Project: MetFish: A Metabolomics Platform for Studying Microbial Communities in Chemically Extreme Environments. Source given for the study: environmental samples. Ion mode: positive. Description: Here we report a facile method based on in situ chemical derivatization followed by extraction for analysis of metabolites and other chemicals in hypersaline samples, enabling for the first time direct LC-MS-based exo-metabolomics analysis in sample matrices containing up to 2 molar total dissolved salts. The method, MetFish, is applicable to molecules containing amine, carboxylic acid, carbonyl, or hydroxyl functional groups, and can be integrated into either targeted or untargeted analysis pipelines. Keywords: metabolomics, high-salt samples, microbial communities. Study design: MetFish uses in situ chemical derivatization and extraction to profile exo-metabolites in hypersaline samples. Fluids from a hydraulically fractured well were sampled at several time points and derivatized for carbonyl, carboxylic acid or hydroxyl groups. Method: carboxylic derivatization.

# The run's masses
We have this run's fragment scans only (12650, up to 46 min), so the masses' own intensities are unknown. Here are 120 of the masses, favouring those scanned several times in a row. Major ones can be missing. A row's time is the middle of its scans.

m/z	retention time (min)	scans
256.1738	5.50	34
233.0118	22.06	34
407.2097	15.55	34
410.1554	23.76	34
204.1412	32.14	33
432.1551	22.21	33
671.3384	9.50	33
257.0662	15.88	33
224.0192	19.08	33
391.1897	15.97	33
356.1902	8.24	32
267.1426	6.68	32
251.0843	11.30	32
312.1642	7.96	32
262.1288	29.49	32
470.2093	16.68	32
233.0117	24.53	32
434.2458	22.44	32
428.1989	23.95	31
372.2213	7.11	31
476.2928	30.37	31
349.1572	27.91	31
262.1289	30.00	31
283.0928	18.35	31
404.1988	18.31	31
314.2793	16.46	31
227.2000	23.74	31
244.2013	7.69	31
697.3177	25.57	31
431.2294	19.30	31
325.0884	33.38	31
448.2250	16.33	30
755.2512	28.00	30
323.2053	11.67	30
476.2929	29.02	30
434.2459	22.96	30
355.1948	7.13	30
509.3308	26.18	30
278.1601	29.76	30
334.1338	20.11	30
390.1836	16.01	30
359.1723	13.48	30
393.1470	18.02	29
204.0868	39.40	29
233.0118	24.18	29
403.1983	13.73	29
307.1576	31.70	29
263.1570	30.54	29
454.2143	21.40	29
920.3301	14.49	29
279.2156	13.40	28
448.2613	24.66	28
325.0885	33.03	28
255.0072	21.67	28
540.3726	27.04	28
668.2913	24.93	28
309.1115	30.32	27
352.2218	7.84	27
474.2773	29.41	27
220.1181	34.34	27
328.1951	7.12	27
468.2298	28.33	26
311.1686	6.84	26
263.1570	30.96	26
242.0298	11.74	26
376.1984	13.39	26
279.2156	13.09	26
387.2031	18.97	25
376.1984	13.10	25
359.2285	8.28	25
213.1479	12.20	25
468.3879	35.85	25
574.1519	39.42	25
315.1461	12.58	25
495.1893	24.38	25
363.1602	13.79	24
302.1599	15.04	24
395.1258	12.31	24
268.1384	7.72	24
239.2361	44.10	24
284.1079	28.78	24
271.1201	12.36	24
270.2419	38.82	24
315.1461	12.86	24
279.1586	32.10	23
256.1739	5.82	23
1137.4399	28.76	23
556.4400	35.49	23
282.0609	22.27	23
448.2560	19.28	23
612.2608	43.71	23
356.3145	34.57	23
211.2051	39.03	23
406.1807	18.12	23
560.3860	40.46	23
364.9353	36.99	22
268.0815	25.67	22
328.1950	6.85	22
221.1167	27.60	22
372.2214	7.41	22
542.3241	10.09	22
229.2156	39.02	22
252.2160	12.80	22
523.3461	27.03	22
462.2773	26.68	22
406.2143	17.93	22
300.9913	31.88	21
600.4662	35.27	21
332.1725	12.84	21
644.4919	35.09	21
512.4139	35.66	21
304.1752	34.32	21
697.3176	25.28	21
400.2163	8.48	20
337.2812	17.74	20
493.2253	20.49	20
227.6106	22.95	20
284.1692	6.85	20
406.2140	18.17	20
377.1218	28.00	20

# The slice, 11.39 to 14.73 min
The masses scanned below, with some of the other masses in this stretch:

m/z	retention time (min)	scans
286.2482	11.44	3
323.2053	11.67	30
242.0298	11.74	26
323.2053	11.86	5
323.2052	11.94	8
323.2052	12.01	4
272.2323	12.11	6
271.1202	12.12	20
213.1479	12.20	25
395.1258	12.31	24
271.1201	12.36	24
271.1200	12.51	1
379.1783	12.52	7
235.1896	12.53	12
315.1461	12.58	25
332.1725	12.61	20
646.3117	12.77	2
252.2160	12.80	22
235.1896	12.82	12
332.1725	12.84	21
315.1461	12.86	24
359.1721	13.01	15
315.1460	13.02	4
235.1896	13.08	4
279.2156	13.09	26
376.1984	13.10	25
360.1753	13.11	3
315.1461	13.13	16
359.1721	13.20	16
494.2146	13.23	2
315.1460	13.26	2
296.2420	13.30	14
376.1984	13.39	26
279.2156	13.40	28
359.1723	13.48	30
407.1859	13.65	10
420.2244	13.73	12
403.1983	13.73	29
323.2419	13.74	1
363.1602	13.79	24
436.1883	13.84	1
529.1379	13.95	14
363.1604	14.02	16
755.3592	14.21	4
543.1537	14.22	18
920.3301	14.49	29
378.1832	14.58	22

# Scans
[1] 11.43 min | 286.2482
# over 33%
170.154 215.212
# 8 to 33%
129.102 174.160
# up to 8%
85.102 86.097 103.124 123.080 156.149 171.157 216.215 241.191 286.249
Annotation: Ion formula C15H32N3O2+; adduct and structure open.
Assigned peaks:
85.102 C6H13+
129.102 C6H13N2O+ (C9H19NO lost)
170.154 C10H20NO+ (C5H12N2O lost)
174.160 C8H20N3O+ (C7H12O lost)
215.212 C12H27N2O+ (C3H5NO lost)
286.249 C15H32N3O2+ precursor

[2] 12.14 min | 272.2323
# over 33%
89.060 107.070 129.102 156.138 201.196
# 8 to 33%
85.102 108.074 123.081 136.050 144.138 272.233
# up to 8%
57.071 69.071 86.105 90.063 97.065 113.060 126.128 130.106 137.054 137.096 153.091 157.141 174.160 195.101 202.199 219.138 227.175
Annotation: Ion formula probably C14H30N3O2+.
Assigned peaks:
57.071 C4H9+
85.102 C6H13+ (C8H17N3O2 lost)
123.081 C8H11O+
129.102 C6H13N2O+ (C8H17NO lost)
144.138 C8H18NO+ (C6H12N2O lost)
156.138 C9H18NO+ (C5H12N2O lost)
201.196 C11H25N2O+ (C3H5NO lost)
272.233 C14H30N3O2+ precursor

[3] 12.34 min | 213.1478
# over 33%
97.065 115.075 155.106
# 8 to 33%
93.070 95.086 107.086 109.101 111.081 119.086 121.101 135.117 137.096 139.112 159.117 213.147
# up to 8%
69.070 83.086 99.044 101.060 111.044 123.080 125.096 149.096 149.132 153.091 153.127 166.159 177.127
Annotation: C12H21O3+; most likely C12H20O3 as [M+H]+. No structure assigned.
Assigned peaks:
69.070 C5H9+ (C7H12O3 lost)
83.086 C6H11+ (C6H10O3 lost)
93.070 C7H9+ (C5H12O3 lost)
95.086 C7H11+ (C5H10O3 lost)
97.065 C6H9O+ (C6H12O2 lost)
99.044 C5H7O2+ (C7H14O lost)
101.060 C5H9O2+ (C7H12O lost)
107.086 C8H11+ (C4H10O3 lost)
109.101 C8H13+ (C4H8O3 lost)
111.044 C6H7O2+ (C6H14O lost)
111.081 C7H11O+ (C5H10O2 lost)
115.075 C6H11O2+ (C6H10O lost)
119.086 C9H11+
121.101 C9H13+ (C3H8O3 lost)
123.080 C8H11O+ (C4H10O2 lost)
125.096 C8H13O+ (C4H8O2 lost)
135.117 C10H15+ (C2H6O3 lost)
137.096 C9H13O+ (C3H8O2 lost)
139.112 C9H15O+ (C3H6O2 lost)
149.096 C10H13O+
149.132 C11H17+ (CH2O2 + H2O lost)
155.106 C9H15O2+ (C3H6O lost)
159.117 C12H15+ (3 H2O lost)
177.127 C12H17O+ (2 H2O lost)
213.147 C12H21O3+ precursor

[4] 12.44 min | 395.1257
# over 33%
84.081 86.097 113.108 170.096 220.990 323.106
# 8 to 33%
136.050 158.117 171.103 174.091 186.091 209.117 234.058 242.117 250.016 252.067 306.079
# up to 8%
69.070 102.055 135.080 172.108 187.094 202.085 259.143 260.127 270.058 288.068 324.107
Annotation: C18H23N2O6S+; most likely C18H22N2O6S as [M+H]+. No structure assigned. Class: Naphthalenes.
Assigned peaks:
69.070 C5H9+
84.081 C5H10N+
86.097 C5H12N+
102.055 C4H8NO2+
113.108 C6H13N2+
135.080 C9H11O+
158.117 C8H16NO2+
170.096 C12H12N+
171.103 C9H15O3+
174.091 C11H12NO+
186.091 C12H12NO+
209.117 C12H17O3+ (C6H6N2O3S lost)
234.058 C12H12NO2S+ (C6H11NO4 lost)
242.117 C15H16NO2+ (C3H7NO4S lost)
250.016 C11H8NO4S+ (C7H15NO2 lost)
306.079 C15H16NO4S+ (C3H7NO2 lost)
323.106 C15H19N2O4S+ (C3H4O2 lost)

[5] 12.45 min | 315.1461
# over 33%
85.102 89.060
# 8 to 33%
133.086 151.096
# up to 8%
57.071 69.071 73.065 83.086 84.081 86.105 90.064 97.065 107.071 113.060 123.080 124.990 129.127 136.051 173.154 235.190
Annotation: Tentatively 2-[2-(2-hexoxyethoxy)ethoxy]ethyl hydrogen sulfate, CCCCCCOCCOCCOCCOS(=O)(=O)O or a related isomer (C12H26O7S, [M+H]+). Class: Organic sulfuric acids and derivatives.
Structure candidates for C12H26O7S [M+H]+, most likely first:
43% 2-[2-(2-hexoxyethoxy)ethoxy]ethyl hydrogen sulfate, CCCCCCOCCOCCOCCOS(=O)(=O)O
57% something else
Assigned peaks:
57.071 C4H9+
69.071 C5H9+
85.102 C6H13+
89.060 C4H9O2+
129.127 C8H17O+ (C4H10O6S lost)
133.086 C6H13O3+ (C6H14O4S lost)
151.096 C6H15O4+ (C6H12O3S lost)
235.190 C12H27O4+ (SO3 lost)

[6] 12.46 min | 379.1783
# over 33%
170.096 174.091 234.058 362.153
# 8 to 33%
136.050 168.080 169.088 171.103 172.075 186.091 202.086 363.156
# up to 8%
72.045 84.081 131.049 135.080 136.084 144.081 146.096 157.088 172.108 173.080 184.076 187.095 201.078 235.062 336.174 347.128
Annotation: C18H27N4O3S+; most likely C18H26N4O3S as [M+H]+. No structure assigned.
Structure candidates for C18H26N4O3S [M+H]+, most likely first:
21% CN(C)c1cccc2c(S(=O)(=O)NCCCCCNC(N)=O)cccc12 (in silico)
79% something else
Assigned peaks:
84.081 C5H10N+
136.050 C6H6N3O+
144.081 C10H10N+
146.096 C10H12N+
169.088 C12H11N+•
170.096 C12H12N+
172.075 C11H10NO+
174.091 C11H12NO+
186.091 C12H12NO+ (C6H15N3O2S lost)
201.078 C10H9N4O+ (C8H18O2S lost)
234.058 C10H10N4OS+•

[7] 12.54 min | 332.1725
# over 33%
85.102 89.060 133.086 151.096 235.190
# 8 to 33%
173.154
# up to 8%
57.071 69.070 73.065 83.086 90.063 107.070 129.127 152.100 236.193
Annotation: Elutes with scan 5, and together they fit one molecule, C12H26O7S, as [M+H]+ there and [M+NH4]+ here. The ion is then C12H30NO7S+.
Structure candidates for C12H26O7S [M+NH4]+, most likely first:
52% 2-[2-(2-hexoxyethoxy)ethoxy]ethyl hydrogen sulfate, CCCCCCOCCOCCOCCOS(=O)(=O)O
48% something else
Assigned peaks:
69.070 C5H9+
85.102 C6H13+
89.060 C4H9O2+
107.070 C4H11O3+
129.127 C8H17O+
133.086 C6H13O3+
151.096 C6H15O4+ (C6H15NO3S lost)
173.154 C10H21O2+

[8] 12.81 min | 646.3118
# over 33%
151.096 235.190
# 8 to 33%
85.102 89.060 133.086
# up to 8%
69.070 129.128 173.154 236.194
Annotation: [2M+NH4]+ of C12H26O7S; best candidate, uncertain: 2-[2-(2-hexoxyethoxy)ethoxy]ethyl hydrogen sulfate, CCCCCCOCCOCCOCCOS(=O)(=O)O. Class: Organic sulfuric acids and derivatives. Another ion of the same compound would help confirm this.
Assigned peaks:
85.102 C6H13+
89.060 C4H9O2+
133.086 C6H13O3+
151.096 C6H15O4+
173.154 C10H21O2+
235.190 C12H27O4+

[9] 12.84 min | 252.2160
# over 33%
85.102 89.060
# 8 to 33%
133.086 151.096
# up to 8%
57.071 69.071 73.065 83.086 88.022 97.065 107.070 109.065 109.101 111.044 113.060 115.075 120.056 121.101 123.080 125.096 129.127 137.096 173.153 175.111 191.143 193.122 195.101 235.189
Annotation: C12H30NO4+; most likely C12H26O4 as [M+NH4]+. No structure assigned. Class: Organooxygen compounds.
Structure candidates for C12H26O4 [M+NH4]+, most likely first:
43% 2-[2-(2-hexoxyethoxy)ethoxy]ethanol, CCCCCCOCCOCCOCCO
16% 2-[2-[2-(4-methylpentoxy)ethoxy]ethoxy]ethanol, CC(C)CCCOCCOCCOCCO
41% something else
Assigned peaks:
57.071 C4H9+
69.071 C5H9+
85.102 C6H13+
89.060 C4H9O2+
123.080 C8H11O+
129.127 C8H17O+
133.086 C6H13O3+
151.096 C6H15O4+ (C6H15N lost)

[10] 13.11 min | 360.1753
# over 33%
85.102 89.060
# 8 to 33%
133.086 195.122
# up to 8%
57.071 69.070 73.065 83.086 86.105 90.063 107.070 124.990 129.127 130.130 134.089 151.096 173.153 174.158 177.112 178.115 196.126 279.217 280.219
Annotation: [M+H]+ of C14H30O8S; best candidate, uncertain: CCCCCCOCCOCCOCCOCCOS(=O)(=O)O. The selected precursor is its M+1 isotope peak.

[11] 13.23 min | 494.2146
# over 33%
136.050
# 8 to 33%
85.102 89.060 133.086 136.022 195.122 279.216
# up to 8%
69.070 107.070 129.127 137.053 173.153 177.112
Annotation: Small ions: 136.050 C6H6N3O+, 133.086 C6H13O3+, 89.060 C4H9O2+, 85.102 C6H13+.

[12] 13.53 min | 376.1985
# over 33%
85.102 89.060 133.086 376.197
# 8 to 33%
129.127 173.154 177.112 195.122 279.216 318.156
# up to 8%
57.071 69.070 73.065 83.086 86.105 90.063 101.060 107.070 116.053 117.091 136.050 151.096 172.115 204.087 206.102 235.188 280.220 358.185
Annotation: Tentatively CCCCCCOCCOCCOCCOCCOS(=O)(=O)O or a related isomer (C14H30O8S, [M+NH4]+). Class: Organic sulfuric acids and derivatives.
Structure candidates for C14H30O8S [M+NH4]+, most likely first:
44% CCCCCCOCCOCCOCCOCCOS(=O)(=O)O
56% something else
Assigned peaks:
69.070 C5H9+
85.102 C6H13+
89.060 C4H9O2+
107.070 C4H11O3+
129.127 C8H17O+
133.086 C6H13O3+
151.096 C6H15O4+
172.115 C9H18NS+
173.154 C10H21O2+
177.112 C8H17O4+
195.122 C8H19O5+ (C6H15NO3S lost)
206.102 C8H16NO5+
279.216 C14H31O5+ (H3NO3S lost)
376.197 C14H34NO8S+ precursor

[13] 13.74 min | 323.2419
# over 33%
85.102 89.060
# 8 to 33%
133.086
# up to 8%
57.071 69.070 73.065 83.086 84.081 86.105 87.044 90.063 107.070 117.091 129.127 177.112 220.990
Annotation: Ion formula C16H35O6+; adduct and structure open. Class: Organooxygen compounds.
Assigned peaks:
57.071 C4H9+
69.070 C5H9+
73.065 C4H9O+
85.102 C6H13+
89.060 C4H9O2+
133.086 C6H13O3+ (C10H22O3 lost)

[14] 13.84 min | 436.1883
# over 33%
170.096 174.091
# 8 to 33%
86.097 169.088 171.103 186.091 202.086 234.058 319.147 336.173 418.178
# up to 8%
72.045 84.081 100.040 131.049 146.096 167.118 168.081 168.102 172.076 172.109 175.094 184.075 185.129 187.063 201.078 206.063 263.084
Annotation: C21H30N3O5S+; most likely C21H29N3O5S as [M+H]+. No structure assigned. Class: Naphthalenes.
Structure candidates for C21H29N3O5S [M+H]+, most likely first:
22% CN(C)c1cccc2c(S(=O)(=O)NCCCCCNC(=O)CCC(=O)O)cccc12 (in silico)
78% something else
Assigned peaks:
84.081 C5H10N+
86.097 C5H12N+
146.096 C10H12N+
170.096 C12H12N+
174.091 C11H12NO+
186.091 C12H12NO+
202.086 C12H12NO2+
234.058 C12H12NO2S+

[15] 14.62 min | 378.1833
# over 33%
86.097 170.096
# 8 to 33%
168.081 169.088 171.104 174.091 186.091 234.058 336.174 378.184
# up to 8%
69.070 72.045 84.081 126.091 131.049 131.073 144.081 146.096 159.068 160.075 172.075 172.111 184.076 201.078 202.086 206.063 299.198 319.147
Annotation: C19H28N3O3S+; most likely C19H27N3O3S as [M+H]+. No structure assigned. Class: Naphthalenes.
Structure candidates for C19H27N3O3S [M+H]+, most likely first:
21% CC(=O)NCCCCCNS(=O)(=O)c1cccc2c(N(C)C)cccc12 (in silico)
79% something else
Assigned peaks:
84.081 C5H10N+
86.097 C5H12N+
169.088 C12H11N+•
170.096 C12H12N+
171.104 C12H13N+•
172.075 C11H10NO+
174.091 C11H12NO+
186.091 C12H12NO+ (C7H16N2O2S lost)
202.086 C12H12NO2+ (C7H16N2OS lost)
234.058 C12H12NO2S+ (C7H16N2O lost)
378.184 C19H28N3O3S+ precursor

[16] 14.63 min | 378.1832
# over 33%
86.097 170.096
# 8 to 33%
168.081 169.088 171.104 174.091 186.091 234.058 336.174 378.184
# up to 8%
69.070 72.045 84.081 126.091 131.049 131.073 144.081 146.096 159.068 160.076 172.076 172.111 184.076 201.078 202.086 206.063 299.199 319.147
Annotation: C19H28N3O3S+; most likely C19H27N3O3S as [M+H]+. No structure assigned. Class: Naphthalenes.
Structure candidates for C19H27N3O3S [M+H]+, most likely first:
21% CC(=O)NCCCCCNS(=O)(=O)c1cccc2c(N(C)C)cccc12 (in silico)
79% something else
Assigned peaks:
84.081 C5H10N+
86.097 C5H12N+
169.088 C12H11N+•
170.096 C12H12N+
171.104 C12H13N+•
172.076 C11H10NO+
174.091 C11H12NO+
186.091 C12H12NO+ (C7H16N2O2S lost)
202.086 C12H12NO2+ (C7H16N2OS lost)
234.058 C12H12NO2S+ (C7H16N2O lost)
378.184 C19H28N3O3S+ precursor

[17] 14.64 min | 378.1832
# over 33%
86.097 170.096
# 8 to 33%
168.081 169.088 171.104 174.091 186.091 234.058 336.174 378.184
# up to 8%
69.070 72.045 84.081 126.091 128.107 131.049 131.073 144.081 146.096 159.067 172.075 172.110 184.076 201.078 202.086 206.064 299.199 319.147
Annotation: C19H28N3O3S+; most likely C19H27N3O3S as [M+H]+. No structure assigned. Class: Naphthalenes.
Structure candidates for C19H27N3O3S [M+H]+, most likely first:
21% CC(=O)NCCCCCNS(=O)(=O)c1cccc2c(N(C)C)cccc12 (in silico)
79% something else
Assigned peaks:
84.081 C5H10N+
86.097 C5H12N+
169.088 C12H11N+•
170.096 C12H12N+
171.104 C12H13N+•
172.075 C11H10NO+
174.091 C11H12NO+
186.091 C12H12NO+ (C7H16N2O2S lost)
202.086 C12H12NO2+ (C7H16N2OS lost)
234.058 C12H12NO2S+ (C7H16N2O lost)
319.147 C17H23N2O2S+ (C2H5NO lost)
336.174 C17H26N3O2S+ (C2H2O lost)
378.184 C19H28N3O3S+ precursor

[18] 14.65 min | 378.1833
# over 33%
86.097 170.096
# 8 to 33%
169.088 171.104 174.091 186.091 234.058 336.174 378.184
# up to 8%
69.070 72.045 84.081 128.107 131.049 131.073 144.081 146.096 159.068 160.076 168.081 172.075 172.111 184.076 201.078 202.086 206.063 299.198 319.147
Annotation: C19H28N3O3S+; most likely C19H27N3O3S as [M+H]+. No structure assigned. Class: Naphthalenes.
Structure candidates for C19H27N3O3S [M+H]+, most likely first:
21% CC(=O)NCCCCCNS(=O)(=O)c1cccc2c(N(C)C)cccc12 (in silico)
79% something else
Assigned peaks:
84.081 C5H10N+
86.097 C5H12N+
169.088 C12H11N+•
170.096 C12H12N+
171.104 C12H13N+•
172.075 C11H10NO+
174.091 C11H12NO+
186.091 C12H12NO+ (C7H16N2O2S lost)
202.086 C12H12NO2+ (C7H16N2OS lost)
234.058 C12H12NO2S+ (C7H16N2O lost)
319.147 C17H23N2O2S+ (C2H5NO lost)
336.174 C17H26N3O2S+ (C2H2O lost)
378.184 C19H28N3O3S+ precursor

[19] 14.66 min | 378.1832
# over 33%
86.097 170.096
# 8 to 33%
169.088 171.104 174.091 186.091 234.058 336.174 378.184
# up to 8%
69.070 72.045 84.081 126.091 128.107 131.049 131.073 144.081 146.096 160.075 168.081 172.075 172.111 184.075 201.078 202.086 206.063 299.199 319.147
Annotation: C19H28N3O3S+; most likely C19H27N3O3S as [M+H]+. No structure assigned. Class: Naphthalenes.
Structure candidates for C19H27N3O3S [M+H]+, most likely first:
21% CC(=O)NCCCCCNS(=O)(=O)c1cccc2c(N(C)C)cccc12 (in silico)
79% something else
Assigned peaks:
84.081 C5H10N+
86.097 C5H12N+
169.088 C12H11N+•
170.096 C12H12N+
171.104 C12H13N+•
172.075 C11H10NO+
174.091 C11H12NO+
186.091 C12H12NO+ (C7H16N2O2S lost)
202.086 C12H12NO2+ (C7H16N2OS lost)
234.058 C12H12NO2S+ (C7H16N2O lost)
378.184 C19H28N3O3S+ precursor

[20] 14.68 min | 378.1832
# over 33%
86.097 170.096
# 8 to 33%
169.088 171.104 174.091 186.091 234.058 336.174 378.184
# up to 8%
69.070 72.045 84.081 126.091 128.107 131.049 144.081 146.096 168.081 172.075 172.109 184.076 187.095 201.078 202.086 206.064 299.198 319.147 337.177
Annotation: C19H28N3O3S+; most likely C19H27N3O3S as [M+H]+. No structure assigned. Class: Naphthalenes.
Structure candidates for C19H27N3O3S [M+H]+, most likely first:
21% CC(=O)NCCCCCNS(=O)(=O)c1cccc2c(N(C)C)cccc12 (in silico)
79% something else
Assigned peaks:
86.097 C5H12N+
169.088 C12H11N+•
170.096 C12H12N+
171.104 C12H13N+•
172.075 C11H10NO+
174.091 C11H12NO+
186.091 C12H12NO+ (C7H16N2O2S lost)
202.086 C12H12NO2+ (C7H16N2OS lost)
234.058 C12H12NO2S+ (C7H16N2O lost)
319.147 C17H23N2O2S+ (C2H5NO lost)
336.174 C17H26N3O2S+ (C2H2O lost)
378.184 C19H28N3O3S+ precursor

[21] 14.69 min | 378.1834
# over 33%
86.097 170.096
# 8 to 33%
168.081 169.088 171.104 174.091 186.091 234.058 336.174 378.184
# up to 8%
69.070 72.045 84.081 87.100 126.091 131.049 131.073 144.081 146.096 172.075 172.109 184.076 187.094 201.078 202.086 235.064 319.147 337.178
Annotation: C19H28N3O3S+; most likely C19H27N3O3S as [M+H]+. No structure assigned. Class: Naphthalenes.
Structure candidates for C19H27N3O3S [M+H]+, most likely first:
22% CC(=O)NCCCCCNS(=O)(=O)c1cccc2c(N(C)C)cccc12 (in silico)
78% something else
Assigned peaks:
84.081 C5H10N+
86.097 C5H12N+
169.088 C12H11N+•
170.096 C12H12N+
171.104 C12H13N+•
172.075 C11H10NO+
174.091 C11H12NO+
186.091 C12H12NO+ (C7H16N2O2S lost)
202.086 C12H12NO2+ (C7H16N2OS lost)
234.058 C12H12NO2S+ (C7H16N2O lost)
336.174 C17H26N3O2S+ (C2H2O lost)
378.184 C19H28N3O3S+ precursor

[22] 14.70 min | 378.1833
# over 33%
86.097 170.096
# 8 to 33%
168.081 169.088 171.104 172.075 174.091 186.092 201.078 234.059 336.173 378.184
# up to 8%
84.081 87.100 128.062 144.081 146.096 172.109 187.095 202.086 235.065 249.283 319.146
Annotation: C19H28N3O3S+; most likely C19H27N3O3S as [M+H]+. No structure assigned.
Structure candidates for C19H27N3O3S [M+H]+, most likely first:
22% CC(=O)NCCCCCNS(=O)(=O)c1cccc2c(N(C)C)cccc12 (in silico)
78% something else
Assigned peaks:
86.097 C5H12N+
169.088 C12H11N+•
170.096 C12H12N+
171.104 C12H13N+•
172.075 C11H10NO+
174.091 C11H12NO+
186.092 C12H12NO+ (C7H16N2O2S lost)
234.059 C12H12NO2S+ (C7H16N2O lost)
378.184 C19H28N3O3S+ precursor

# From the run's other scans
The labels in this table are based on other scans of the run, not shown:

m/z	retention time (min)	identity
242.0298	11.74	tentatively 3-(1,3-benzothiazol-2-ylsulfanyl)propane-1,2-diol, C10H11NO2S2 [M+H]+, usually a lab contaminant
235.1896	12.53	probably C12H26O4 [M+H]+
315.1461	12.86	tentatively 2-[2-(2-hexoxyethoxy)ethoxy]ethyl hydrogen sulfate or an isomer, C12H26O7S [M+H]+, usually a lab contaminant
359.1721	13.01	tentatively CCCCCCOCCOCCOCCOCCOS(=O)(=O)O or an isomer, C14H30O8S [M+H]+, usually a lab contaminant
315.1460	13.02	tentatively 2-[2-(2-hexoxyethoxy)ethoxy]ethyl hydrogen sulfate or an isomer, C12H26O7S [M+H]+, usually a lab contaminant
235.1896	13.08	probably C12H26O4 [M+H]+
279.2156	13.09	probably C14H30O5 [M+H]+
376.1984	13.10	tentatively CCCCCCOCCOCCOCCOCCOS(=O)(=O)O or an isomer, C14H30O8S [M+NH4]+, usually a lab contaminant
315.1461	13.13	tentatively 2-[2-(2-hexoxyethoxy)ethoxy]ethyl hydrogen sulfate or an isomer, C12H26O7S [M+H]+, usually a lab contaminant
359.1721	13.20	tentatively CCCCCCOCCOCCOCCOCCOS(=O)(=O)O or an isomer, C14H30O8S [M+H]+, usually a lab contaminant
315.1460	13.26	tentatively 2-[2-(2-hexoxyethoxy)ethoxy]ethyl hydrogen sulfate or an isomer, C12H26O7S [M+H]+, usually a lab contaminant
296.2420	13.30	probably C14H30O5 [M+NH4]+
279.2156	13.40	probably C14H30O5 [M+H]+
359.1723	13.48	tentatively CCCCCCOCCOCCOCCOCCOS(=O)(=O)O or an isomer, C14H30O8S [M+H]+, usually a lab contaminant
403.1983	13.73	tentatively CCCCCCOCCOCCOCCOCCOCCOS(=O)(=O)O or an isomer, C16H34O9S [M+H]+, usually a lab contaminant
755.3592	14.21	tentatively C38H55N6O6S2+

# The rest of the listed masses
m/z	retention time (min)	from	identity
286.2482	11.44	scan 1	C15H32N3O2+
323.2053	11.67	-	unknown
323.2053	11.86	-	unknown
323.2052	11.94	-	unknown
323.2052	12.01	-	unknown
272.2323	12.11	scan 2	tentatively C14H30N3O2+
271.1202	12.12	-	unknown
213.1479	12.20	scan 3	probably C12H20O3 [M+H]+
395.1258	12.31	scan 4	probably C18H22N2O6S [M+H]+
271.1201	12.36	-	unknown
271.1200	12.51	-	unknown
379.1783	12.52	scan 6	probably C18H26N4O3S [M+H]+
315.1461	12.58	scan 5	tentatively 2-[2-(2-hexoxyethoxy)ethoxy]ethyl hydrogen sulfate or an isomer, C12H26O7S [M+H]+, usually a lab contaminant
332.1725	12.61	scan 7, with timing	probably [M+NH4]+ of the molecule that gives 315.1461 (C12H26O7S), usually a lab contaminant
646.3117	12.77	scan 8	tentatively 2-[2-(2-hexoxyethoxy)ethoxy]ethyl hydrogen sulfate, C12H26O7S [2M+NH4]+, usually a lab contaminant
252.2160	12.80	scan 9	probably C12H26O4 [M+NH4]+
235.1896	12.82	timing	probably [M+H]+ of the molecule that gives 252.2160 (C12H26O4)
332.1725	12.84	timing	probably [M+NH4]+ of the molecule that gives 315.1461 (C12H26O7S), usually a lab contaminant
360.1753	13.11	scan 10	perhaps an isotope peak of C14H31O8S+
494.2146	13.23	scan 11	unknown
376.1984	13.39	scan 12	tentatively CCCCCCOCCOCCOCCOCCOS(=O)(=O)O or an isomer, C14H30O8S [M+NH4]+, usually a lab contaminant
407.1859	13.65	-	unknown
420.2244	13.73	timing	probably [M+NH4]+ of the molecule that gives 403.1983 (tentatively CCCCCCOCCOCCOCCOCCOCCOS(=O)(=O)O or an isomer), usually a lab contaminant
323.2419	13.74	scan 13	C16H35O6+
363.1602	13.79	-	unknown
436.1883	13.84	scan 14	probably C21H29N3O5S [M+H]+
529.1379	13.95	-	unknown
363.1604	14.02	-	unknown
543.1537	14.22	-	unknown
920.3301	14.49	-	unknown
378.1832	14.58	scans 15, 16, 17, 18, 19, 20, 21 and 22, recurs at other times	probably C19H27N3O3S [M+H]+ (perhaps background, or a peak's tail)

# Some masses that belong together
- At 12.58 min, 2 masses probably come from one molecule, tentatively 2-[2-(2-hexoxyethoxy)ethoxy]ethyl hydrogen sulfate or an isomer (C12H26O7S), usually a lab contaminant: 315.1461 [M+H]+ and 332.1725 [M+NH4]+.
- At 12.80 min, 2 masses probably come from one molecule, C12H26O4: 252.2160 [M+NH4]+ and 235.1896 [M+H]+.
- At 12.86 min, 2 masses probably come from one molecule, tentatively 2-[2-(2-hexoxyethoxy)ethoxy]ethyl hydrogen sulfate or an isomer (C12H26O7S), usually a lab contaminant: 315.1461 [M+H]+ and 332.1725 [M+NH4]+.
- At 13.73 min, 2 masses probably come from one molecule, tentatively CCCCCCOCCOCCOCCOCCOCCOS(=O)(=O)O or an isomer (C16H34O9S), usually a lab contaminant: 403.1983 [M+H]+ and 420.2244 [M+NH4]+.